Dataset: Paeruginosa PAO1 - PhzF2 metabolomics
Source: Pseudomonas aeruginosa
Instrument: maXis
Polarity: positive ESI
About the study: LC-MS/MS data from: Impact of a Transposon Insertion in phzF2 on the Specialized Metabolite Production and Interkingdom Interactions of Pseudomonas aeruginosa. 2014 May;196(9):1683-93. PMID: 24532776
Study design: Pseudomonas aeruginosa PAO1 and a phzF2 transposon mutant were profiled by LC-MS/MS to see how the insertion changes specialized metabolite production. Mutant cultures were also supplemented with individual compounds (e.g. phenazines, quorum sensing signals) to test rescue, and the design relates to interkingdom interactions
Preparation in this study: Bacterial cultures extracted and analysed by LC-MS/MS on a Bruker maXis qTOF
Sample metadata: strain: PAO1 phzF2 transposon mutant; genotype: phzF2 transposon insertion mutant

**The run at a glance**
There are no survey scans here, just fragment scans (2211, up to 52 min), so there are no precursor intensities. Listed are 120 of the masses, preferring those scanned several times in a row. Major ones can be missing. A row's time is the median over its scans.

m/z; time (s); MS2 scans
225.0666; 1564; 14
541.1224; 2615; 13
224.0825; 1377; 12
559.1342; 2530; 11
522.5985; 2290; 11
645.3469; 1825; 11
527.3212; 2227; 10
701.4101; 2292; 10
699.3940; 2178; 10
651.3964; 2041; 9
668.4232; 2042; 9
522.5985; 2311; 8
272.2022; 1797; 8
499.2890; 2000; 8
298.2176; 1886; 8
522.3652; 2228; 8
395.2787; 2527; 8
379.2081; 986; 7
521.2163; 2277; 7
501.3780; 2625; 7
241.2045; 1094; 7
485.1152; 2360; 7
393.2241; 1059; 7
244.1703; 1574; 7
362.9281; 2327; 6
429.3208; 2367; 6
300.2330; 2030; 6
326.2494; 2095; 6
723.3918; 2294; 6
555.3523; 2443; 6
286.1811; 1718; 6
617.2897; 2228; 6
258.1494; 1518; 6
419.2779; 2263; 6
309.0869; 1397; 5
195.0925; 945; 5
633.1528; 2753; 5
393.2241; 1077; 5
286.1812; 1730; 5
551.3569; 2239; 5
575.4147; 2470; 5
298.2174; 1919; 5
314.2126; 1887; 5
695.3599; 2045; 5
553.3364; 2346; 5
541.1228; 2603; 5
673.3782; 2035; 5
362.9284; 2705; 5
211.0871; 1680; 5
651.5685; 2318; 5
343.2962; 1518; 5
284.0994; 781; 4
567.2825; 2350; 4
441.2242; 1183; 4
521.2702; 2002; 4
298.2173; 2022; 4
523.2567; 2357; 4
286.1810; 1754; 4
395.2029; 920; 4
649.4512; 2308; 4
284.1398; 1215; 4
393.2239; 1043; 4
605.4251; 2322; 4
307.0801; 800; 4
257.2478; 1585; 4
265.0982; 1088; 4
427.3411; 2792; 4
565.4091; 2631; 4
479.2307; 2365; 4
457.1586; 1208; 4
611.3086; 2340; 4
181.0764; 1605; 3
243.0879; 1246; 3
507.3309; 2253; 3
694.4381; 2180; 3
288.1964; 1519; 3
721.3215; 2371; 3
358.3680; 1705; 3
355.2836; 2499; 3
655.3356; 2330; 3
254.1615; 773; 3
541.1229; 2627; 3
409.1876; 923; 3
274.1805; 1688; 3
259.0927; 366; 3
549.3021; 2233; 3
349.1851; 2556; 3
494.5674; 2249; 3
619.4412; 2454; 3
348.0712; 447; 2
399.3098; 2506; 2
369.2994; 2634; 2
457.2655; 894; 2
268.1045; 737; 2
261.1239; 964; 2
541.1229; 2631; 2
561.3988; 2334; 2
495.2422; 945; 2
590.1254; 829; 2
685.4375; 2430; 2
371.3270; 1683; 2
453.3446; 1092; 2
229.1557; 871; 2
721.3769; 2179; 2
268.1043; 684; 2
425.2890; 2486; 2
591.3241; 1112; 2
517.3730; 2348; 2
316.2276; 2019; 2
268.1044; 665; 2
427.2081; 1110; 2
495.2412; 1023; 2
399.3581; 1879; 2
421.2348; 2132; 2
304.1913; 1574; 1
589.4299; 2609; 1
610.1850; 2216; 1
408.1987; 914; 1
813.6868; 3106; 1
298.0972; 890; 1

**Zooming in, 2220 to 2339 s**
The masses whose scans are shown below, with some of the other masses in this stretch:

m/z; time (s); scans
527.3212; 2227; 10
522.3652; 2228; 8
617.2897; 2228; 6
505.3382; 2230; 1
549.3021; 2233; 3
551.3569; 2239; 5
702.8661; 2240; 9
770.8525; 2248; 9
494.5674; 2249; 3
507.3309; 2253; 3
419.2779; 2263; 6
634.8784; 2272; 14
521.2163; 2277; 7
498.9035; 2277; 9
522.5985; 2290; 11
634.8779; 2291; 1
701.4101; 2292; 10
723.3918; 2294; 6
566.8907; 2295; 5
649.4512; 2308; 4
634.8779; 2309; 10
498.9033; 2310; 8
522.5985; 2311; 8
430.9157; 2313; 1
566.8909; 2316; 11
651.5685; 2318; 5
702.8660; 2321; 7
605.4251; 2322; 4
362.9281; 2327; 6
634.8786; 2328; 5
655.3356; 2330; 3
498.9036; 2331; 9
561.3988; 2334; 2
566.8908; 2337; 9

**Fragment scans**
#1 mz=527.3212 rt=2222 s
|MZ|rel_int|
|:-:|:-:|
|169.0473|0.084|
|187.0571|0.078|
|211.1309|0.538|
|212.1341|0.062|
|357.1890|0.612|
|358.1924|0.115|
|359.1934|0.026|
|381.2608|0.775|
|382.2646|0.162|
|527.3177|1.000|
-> Likely Rha-C10-C10, CCCCCCCC(CC(=O)O)OC(=O)CC(CCCCCCC)OC1OC(C)C(O)C(O)C1O or a close isomer (C26H48O9, [M+Na]+). Confidence 0.81. Class: Fatty Acyls.
Peak formulas, by exact mass:
  527.3177: C26H48NaO9+ (precursor)
  381.2608: C20H38NaO5+
  357.1890: C16H30NaO7+
  211.1309: C10H20NaO3+
  187.0571: C6H12NaO5+
  169.0473: C6H10NaO4+

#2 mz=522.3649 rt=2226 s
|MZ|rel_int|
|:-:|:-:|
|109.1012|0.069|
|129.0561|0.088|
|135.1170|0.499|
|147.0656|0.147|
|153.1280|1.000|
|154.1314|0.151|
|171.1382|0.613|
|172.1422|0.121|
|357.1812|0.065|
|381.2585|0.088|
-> Elutes with scan 1, and the two masses fit one molecule, C26H48O9, as [M+Na]+ there and [M+NH4]+ here. Tentatively Rha-C10-C10, CCCCCCCC(CC(=O)O)OC(=O)CC(CCCCCCC)OC1OC(C)C(O)C(O)C1O or a related isomer (C26H48O9, [M+NH4]+). Confidence 0.68. Class: Fatty Acyls.
Peak formulas, by exact mass:
  171.1382: C10H19O2+
  153.1280: C10H17O+
  147.0656: C6H11O4+
  135.1170: C10H15+
  109.1012: C8H13+

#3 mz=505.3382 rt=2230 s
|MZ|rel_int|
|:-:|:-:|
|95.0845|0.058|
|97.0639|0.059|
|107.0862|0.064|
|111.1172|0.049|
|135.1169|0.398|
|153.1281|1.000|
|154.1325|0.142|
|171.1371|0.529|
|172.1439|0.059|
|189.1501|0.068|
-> Appears at about the same time as scan 1, and together they fit one molecule, C26H48O9, as [M+Na]+ there and [M+H]+ here. Level 2: Rha-C10-C10 | C26H48O9 | [M+H]+ | CCCCCCCC(CC(=O)O)OC(=O)CC(CCCCCCC)OC1OC(C)C(O)C(O)C1O No standard was run, so an isomer is possible. Belongs to Lipids and lipid-like molecules > Fatty Acyls.
Peak formulas, by exact mass:
  153.1281: C10H17O+
  135.1169: C10H15+
  111.1172: C8H15+
  107.0862: C8H11+
  97.0639: C6H9O+

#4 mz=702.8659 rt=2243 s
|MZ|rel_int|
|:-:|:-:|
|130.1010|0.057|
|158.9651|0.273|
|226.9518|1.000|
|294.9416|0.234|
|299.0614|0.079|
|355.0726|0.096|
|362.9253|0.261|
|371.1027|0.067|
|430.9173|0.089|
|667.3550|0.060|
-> Reads as salt cluster ion. Confidence 0.64.

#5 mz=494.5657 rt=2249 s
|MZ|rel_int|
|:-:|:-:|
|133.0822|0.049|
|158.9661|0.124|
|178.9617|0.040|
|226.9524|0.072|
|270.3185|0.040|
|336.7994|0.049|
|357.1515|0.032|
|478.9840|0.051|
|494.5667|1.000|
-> Reads as inorganic or metal-containing ion. Confidence 0.65.

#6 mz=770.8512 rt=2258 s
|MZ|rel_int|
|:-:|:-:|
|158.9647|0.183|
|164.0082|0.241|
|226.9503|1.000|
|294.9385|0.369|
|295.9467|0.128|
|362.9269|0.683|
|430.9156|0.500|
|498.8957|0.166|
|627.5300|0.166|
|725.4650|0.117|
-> Reads as salt cluster ion. This scan alone may not settle the call. Confidence 0.88.

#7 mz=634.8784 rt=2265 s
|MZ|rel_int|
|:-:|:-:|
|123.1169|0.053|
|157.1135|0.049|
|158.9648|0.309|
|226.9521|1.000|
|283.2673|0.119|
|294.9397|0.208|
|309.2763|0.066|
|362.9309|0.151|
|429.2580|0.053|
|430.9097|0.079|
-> Reads as salt cluster ion. Confidence 0.80.

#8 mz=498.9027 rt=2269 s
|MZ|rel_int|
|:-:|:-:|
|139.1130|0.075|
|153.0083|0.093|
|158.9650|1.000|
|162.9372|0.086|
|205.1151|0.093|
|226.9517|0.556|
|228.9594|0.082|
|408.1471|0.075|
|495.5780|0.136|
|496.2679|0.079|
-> Reads as salt cluster ion. Confidence 0.65.

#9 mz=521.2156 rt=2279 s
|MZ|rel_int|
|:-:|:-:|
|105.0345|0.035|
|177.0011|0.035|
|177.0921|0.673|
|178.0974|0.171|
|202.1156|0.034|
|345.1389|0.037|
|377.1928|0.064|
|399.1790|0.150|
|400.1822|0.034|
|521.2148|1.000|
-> Likely formula C28H34O8 ([M+Na]+, ion C28H34NaO8+). Confidence 0.91. Class: Benzene and substituted derivatives.
Peak formulas, by exact mass:
  521.2148: C28H34NaO8+ (precursor)
  177.0921: C11H13O2+
  105.0345: C7H5O+
Possible structures for C28H34O8 [M+Na]+ (probability):
  14% CC(COC(=O)CCCCC(=O)OCC(C)COC(=O)c1ccccc1)COC(=O)c1ccccc1 (in silico)
  3% O=C(CCCCC(=O)OCCCCOC(=O)c1ccccc1)OCCCCOC(=O)c1ccccc1 (in silico)
  83% none of these

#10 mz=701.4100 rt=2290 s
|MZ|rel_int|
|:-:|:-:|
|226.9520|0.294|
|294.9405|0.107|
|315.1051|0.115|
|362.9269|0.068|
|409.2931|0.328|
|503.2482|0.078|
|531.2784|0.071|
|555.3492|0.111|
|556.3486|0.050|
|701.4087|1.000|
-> Tentatively CCCCCCCCCC(CC(=O)O)OC(=O)CC(CCCCCCC)OC1OC(C)C(O)C(O)C1OC1OC(C)C(O)C(O)C1O or a related isomer (C34H62O13, [M+Na]+). Confidence 0.52. Class: Fatty Acyls.
Peak formulas, by exact mass:
  701.4087: C34H62NaO13+ (precursor)
  555.3492: C28H52NaO9+
  409.2931: C22H42NaO5+
  315.1051: C12H20NaO8+
Possible structures for C34H62O13 [M+Na]+ (probability):
  43% CCCCCCCCCC(CC(=O)O)OC(=O)CC(CCCCCCC)OC1OC(C)C(O)C(O)C1OC1OC(C)C(O)C(O)C1O
  8% CCCCCCCCCC(CC(=O)OC(CCCCCCC)CC(=O)O)OC1OC(C)C(O)C(O)C1OC1OC(C)C(O)C(O)C1O
  49% none of these

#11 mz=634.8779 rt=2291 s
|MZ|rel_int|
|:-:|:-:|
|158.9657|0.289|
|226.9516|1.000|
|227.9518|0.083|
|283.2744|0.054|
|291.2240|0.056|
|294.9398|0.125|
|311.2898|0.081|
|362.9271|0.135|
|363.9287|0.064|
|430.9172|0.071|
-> Reads as salt cluster ion. Confidence 0.80.

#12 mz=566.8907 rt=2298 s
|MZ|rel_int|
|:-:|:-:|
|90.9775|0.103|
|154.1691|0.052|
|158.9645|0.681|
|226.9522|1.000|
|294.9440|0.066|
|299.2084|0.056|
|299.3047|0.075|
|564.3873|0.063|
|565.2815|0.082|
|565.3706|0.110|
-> Reads as salt cluster ion. Confidence 0.80.

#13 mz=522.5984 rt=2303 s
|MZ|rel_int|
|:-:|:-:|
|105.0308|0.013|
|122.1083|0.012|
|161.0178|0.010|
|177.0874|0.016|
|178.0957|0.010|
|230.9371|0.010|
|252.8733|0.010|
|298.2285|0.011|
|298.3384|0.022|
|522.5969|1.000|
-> Ion formula probably C36H76N+.

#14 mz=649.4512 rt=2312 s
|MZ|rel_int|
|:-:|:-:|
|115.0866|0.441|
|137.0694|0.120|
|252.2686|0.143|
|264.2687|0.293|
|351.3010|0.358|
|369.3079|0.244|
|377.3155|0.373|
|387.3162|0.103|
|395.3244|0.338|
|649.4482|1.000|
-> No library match. No confident formula. Low-mass fragments fit 115.0866 C5H11N2O+.

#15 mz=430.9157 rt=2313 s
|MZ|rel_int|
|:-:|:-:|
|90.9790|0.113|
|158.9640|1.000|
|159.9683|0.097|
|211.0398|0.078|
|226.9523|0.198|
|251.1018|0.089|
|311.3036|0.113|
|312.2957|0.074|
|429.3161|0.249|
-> Reads as salt cluster ion. Confidence 0.80.

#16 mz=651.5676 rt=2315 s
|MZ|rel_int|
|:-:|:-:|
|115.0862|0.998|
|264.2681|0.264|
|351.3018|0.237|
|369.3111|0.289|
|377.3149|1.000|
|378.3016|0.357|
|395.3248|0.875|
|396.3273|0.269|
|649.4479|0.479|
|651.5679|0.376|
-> Ion formula probably C39H75N2O5+. The call may need more than this one scan. Confidence 0.56.
Peak formulas, by exact mass:
  651.5679: C39H75N2O5+ (precursor)
  378.3016: C23H40NO3+
  369.3111: C21H41N2O3+
  351.3018: C21H39N2O2+
  264.2681: C18H34N+
  115.0862: C5H11N2O+
Possible structures for C39H74N2O5 [M+H]+ (probability):
  9% CCCCCCCCC=CCCCCCCCC(=O)OC(CCCCCCCC)CCCCCCC(=O)NC(CCCN)C(=O)O
  8% CCCCCCCCC=CCCCCCCCC(=O)OC(CCCCCCCCCCCCC)CC(=O)NC(CCCN)C(=O)O (in silico)
  83% none of these

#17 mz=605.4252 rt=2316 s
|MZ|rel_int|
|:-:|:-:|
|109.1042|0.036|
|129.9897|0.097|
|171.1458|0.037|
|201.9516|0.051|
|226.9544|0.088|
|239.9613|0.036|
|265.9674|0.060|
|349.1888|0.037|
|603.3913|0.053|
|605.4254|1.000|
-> Tentatively Polidocanol, CCCCCCCCCCCCOCCOCCOCCOCCOCCOCCOCCOCCOCCO or a related isomer (C30H62O10, [M+Na]+).

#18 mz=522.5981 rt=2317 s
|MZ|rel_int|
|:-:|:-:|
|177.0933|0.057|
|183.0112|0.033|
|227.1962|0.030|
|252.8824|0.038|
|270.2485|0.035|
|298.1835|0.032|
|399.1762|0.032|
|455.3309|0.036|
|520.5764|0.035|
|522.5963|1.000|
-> Ion formula probably C36H76N+. This scan alone may not settle the call.

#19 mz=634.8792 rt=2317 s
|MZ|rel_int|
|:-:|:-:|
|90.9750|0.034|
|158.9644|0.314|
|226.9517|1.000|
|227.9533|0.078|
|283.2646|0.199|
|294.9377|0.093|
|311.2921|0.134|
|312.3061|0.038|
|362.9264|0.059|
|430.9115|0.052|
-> Reads as salt cluster ion. Confidence 0.80.

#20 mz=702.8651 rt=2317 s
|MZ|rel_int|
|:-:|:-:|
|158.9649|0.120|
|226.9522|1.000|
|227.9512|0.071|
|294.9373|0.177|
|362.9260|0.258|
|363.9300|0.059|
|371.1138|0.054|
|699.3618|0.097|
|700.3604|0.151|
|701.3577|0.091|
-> Reads as salt cluster ion. Confidence 0.82.

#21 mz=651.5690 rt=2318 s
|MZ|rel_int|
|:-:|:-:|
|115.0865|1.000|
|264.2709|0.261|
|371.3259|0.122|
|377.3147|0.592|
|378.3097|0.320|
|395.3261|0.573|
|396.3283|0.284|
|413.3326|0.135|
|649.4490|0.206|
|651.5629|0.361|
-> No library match. Candidate ion formulas, none certain: C39H75N2O5+, score 0.22. Low-mass fragments fit 115.0865 C5H11N2O+.

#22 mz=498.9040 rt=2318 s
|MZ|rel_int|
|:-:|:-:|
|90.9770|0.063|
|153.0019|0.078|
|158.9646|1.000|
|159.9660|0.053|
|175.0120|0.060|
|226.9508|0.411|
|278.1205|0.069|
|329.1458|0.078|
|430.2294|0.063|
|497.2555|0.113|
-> Reads as salt cluster ion. Confidence 0.80.

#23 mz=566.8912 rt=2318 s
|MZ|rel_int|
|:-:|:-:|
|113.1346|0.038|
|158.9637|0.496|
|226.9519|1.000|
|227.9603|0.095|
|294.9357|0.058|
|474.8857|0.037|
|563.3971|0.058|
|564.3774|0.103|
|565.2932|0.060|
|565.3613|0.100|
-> Reads as salt cluster ion. Confidence 0.80.

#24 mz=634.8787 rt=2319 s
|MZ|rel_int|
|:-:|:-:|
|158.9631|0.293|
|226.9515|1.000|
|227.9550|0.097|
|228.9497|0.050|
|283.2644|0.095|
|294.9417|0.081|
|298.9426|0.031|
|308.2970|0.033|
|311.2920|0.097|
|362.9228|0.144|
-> Reads as salt cluster ion. Confidence 0.80.

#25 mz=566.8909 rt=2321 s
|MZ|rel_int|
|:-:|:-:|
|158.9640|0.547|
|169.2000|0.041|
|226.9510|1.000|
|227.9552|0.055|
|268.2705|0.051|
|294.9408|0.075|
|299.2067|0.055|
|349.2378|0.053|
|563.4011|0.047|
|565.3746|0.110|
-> Reads as salt cluster ion. Confidence 0.80.

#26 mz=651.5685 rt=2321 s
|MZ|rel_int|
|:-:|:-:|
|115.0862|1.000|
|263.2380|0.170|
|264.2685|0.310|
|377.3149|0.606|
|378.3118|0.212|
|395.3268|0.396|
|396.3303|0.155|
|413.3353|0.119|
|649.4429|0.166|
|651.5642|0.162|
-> Ion formula probably C39H75N2O5+. Confidence 0.67.
Peak formulas, by exact mass:
  651.5642: C39H75N2O5+ (precursor)
  395.3268: C23H43N2O3+
  378.3118: C24H42O3+•
  264.2685: C18H34N+
  263.2380: C18H31O+
  115.0862: C5H11N2O+
Possible structures for C39H74N2O5 [M+H]+ (probability):
  15% CCCCCCCCC=CCCCCCC(CC(=O)NC(CCCN)C(=O)O)OC(=O)CCCCCCCCCCCCCCC (in silico)
  85% none of these

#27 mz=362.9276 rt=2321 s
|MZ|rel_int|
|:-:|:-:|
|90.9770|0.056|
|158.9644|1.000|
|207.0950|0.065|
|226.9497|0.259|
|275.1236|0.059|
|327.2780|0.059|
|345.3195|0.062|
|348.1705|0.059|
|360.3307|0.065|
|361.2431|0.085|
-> Reads as salt cluster ion. This scan alone may not settle the call. Confidence 0.78.

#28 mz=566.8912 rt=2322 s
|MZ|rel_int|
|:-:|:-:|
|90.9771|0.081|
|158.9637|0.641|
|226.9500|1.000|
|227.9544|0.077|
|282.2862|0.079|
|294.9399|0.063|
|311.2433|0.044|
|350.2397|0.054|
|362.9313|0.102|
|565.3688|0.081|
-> Reads as salt cluster ion. Confidence 0.80.

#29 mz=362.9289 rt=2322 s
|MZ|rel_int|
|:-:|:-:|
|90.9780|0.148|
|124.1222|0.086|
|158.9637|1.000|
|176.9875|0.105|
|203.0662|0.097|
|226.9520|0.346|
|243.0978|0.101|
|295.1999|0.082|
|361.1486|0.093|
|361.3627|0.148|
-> Reads as salt cluster ion. Confidence 0.80.

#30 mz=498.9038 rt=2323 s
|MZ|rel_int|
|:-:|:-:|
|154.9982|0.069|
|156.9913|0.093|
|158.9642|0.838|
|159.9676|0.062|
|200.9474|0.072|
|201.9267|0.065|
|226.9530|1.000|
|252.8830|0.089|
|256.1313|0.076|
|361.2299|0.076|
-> Reads as salt cluster ion. Confidence 0.80.

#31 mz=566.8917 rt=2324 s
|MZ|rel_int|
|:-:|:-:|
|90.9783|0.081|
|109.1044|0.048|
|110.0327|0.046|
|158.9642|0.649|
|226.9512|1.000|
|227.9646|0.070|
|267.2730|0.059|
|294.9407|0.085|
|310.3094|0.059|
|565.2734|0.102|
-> Reads as salt cluster ion. Confidence 0.80.

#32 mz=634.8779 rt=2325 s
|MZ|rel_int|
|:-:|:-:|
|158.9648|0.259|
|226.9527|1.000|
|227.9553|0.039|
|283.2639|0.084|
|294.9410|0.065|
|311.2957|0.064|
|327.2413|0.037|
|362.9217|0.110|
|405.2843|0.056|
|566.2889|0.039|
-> Reads as salt cluster ion. Confidence 0.80.

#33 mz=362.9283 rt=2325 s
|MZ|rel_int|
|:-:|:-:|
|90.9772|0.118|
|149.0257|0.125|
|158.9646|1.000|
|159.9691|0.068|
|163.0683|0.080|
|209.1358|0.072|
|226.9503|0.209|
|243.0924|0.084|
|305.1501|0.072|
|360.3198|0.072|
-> Reads as salt cluster ion. Confidence 0.80.

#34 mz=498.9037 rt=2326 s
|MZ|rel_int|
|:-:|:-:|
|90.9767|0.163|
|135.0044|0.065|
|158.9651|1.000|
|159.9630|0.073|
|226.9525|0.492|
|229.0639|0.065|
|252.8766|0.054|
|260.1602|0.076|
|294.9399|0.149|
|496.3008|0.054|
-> Reads as salt cluster ion. Confidence 0.80.

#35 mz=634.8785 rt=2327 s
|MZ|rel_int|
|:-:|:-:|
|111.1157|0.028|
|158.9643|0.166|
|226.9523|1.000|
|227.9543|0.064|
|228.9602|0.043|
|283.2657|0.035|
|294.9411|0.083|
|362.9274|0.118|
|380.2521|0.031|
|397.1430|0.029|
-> Reads as salt cluster ion. Confidence 0.80.

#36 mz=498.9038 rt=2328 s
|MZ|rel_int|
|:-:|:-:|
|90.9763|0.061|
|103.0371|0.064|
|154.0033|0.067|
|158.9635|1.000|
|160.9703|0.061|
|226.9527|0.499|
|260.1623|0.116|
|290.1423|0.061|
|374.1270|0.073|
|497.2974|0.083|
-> Reads as salt cluster ion. Confidence 0.80.

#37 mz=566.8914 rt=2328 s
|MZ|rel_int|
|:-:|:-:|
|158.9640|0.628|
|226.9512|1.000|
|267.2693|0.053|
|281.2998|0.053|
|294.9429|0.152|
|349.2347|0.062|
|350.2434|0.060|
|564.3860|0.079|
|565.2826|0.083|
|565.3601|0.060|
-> Reads as salt cluster ion. Confidence 0.86.

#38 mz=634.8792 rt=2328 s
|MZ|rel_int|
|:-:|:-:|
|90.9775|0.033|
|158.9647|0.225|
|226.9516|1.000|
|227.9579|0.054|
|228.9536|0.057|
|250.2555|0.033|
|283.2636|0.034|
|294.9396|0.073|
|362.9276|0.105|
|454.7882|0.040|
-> Reads as salt cluster ion. Confidence 0.80.

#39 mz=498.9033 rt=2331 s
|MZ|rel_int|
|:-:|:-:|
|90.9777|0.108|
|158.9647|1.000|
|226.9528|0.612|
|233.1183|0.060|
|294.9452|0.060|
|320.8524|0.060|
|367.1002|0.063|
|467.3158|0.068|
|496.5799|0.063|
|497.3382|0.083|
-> Reads as salt cluster ion. Confidence 0.80.

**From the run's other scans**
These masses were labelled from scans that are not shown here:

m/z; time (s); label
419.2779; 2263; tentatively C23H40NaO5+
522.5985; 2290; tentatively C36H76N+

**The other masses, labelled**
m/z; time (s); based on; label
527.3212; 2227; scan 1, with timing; probably [M+Na]+ of the molecule that gives 505.3382 (putatively Rha-C10-C10 or an isomer)
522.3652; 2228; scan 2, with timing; probably [M+NH4]+ of the molecule that gives 505.3382 (putatively Rha-C10-C10 or an isomer)
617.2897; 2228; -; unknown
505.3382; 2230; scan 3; putatively Rha-C10-C10 or an isomer, C26H48O9 [M+H]+
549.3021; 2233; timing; probably [M+2Na-H]+ of the molecule that gives 505.3382 (putatively Rha-C10-C10 or an isomer)
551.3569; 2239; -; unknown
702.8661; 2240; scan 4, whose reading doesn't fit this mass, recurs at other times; unknown (perhaps background, or a peak's tail)
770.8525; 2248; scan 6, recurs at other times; probably a salt cluster ion (perhaps background, or a peak's tail)
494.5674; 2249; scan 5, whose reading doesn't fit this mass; unknown
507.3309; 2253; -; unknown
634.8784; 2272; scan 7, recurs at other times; probably a salt cluster ion (perhaps background, or a peak's tail)
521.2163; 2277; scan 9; probably C28H34O8 [M+Na]+
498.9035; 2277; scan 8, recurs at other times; probably a salt cluster ion (perhaps background, or a peak's tail)
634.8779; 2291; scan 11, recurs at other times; probably a salt cluster ion (perhaps background, or a peak's tail)
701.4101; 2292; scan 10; tentatively CCCCCCCCCC(CC(=O)O)OC(=O)CC(CCCCCCC)OC1OC(C)C(O)C(O)C1OC1OC(C)C(O)C(O)C1O or an isomer, C34H62O13 [M+Na]+
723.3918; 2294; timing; probably [M+2Na-H]+ of the molecule that gives 701.4101 (C34H62O13)
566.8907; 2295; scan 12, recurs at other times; probably a salt cluster ion (perhaps background, or a peak's tail)
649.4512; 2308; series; probably a PEG-type polymer or detergent, in a series with steps of C2H4O
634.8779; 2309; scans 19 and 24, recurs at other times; probably a salt cluster ion (perhaps background, or a peak's tail)
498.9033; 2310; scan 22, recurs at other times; probably a salt cluster ion (perhaps background, or a peak's tail)
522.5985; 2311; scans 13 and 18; tentatively C36H76N+
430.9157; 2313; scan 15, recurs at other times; probably a salt cluster ion (perhaps background, or a peak's tail)
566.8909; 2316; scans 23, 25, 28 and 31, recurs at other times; probably a salt cluster ion (perhaps background, or a peak's tail)
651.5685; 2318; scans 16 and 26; tentatively C39H75N2O5+
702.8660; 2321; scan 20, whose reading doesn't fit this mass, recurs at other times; unknown (perhaps background, or a peak's tail)
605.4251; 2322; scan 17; tentatively Polidocanol or an isomer, C30H62O10 [M+Na]+, usually a lab contaminant
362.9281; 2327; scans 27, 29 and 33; probably a salt cluster ion
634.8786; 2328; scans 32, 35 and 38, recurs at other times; probably a salt cluster ion (perhaps background, or a peak's tail)
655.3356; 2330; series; probably a PEG-type polymer or detergent, in a series with steps of C2H4O
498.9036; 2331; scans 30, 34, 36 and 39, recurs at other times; probably a salt cluster ion (perhaps background, or a peak's tail)
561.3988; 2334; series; probably a PEG-type polymer or detergent, in a series with steps of C2H4O
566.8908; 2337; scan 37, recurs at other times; probably a salt cluster ion (perhaps background, or a peak's tail)

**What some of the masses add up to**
- At 2230 s, 4 masses probably come from one molecule, putatively Rha-C10-C10 or an isomer (C26H48O9): 505.3382 [M+H]+, 527.3212 [M+Na]+, 522.3652 [M+NH4]+ and 549.3021 [M+2Na-H]+.
- At 2292 s, 2 masses probably come from one molecule, tentatively CCCCCCCCCC(CC(=O)O)OC(=O)CC(CCCCCCC)OC1OC(C)C(O)C(O)C1OC1OC(C)C(O)C(O)C1O or an isomer (C34H62O13): 701.4101 [M+Na]+ and 723.3918 [M+2Na-H]+.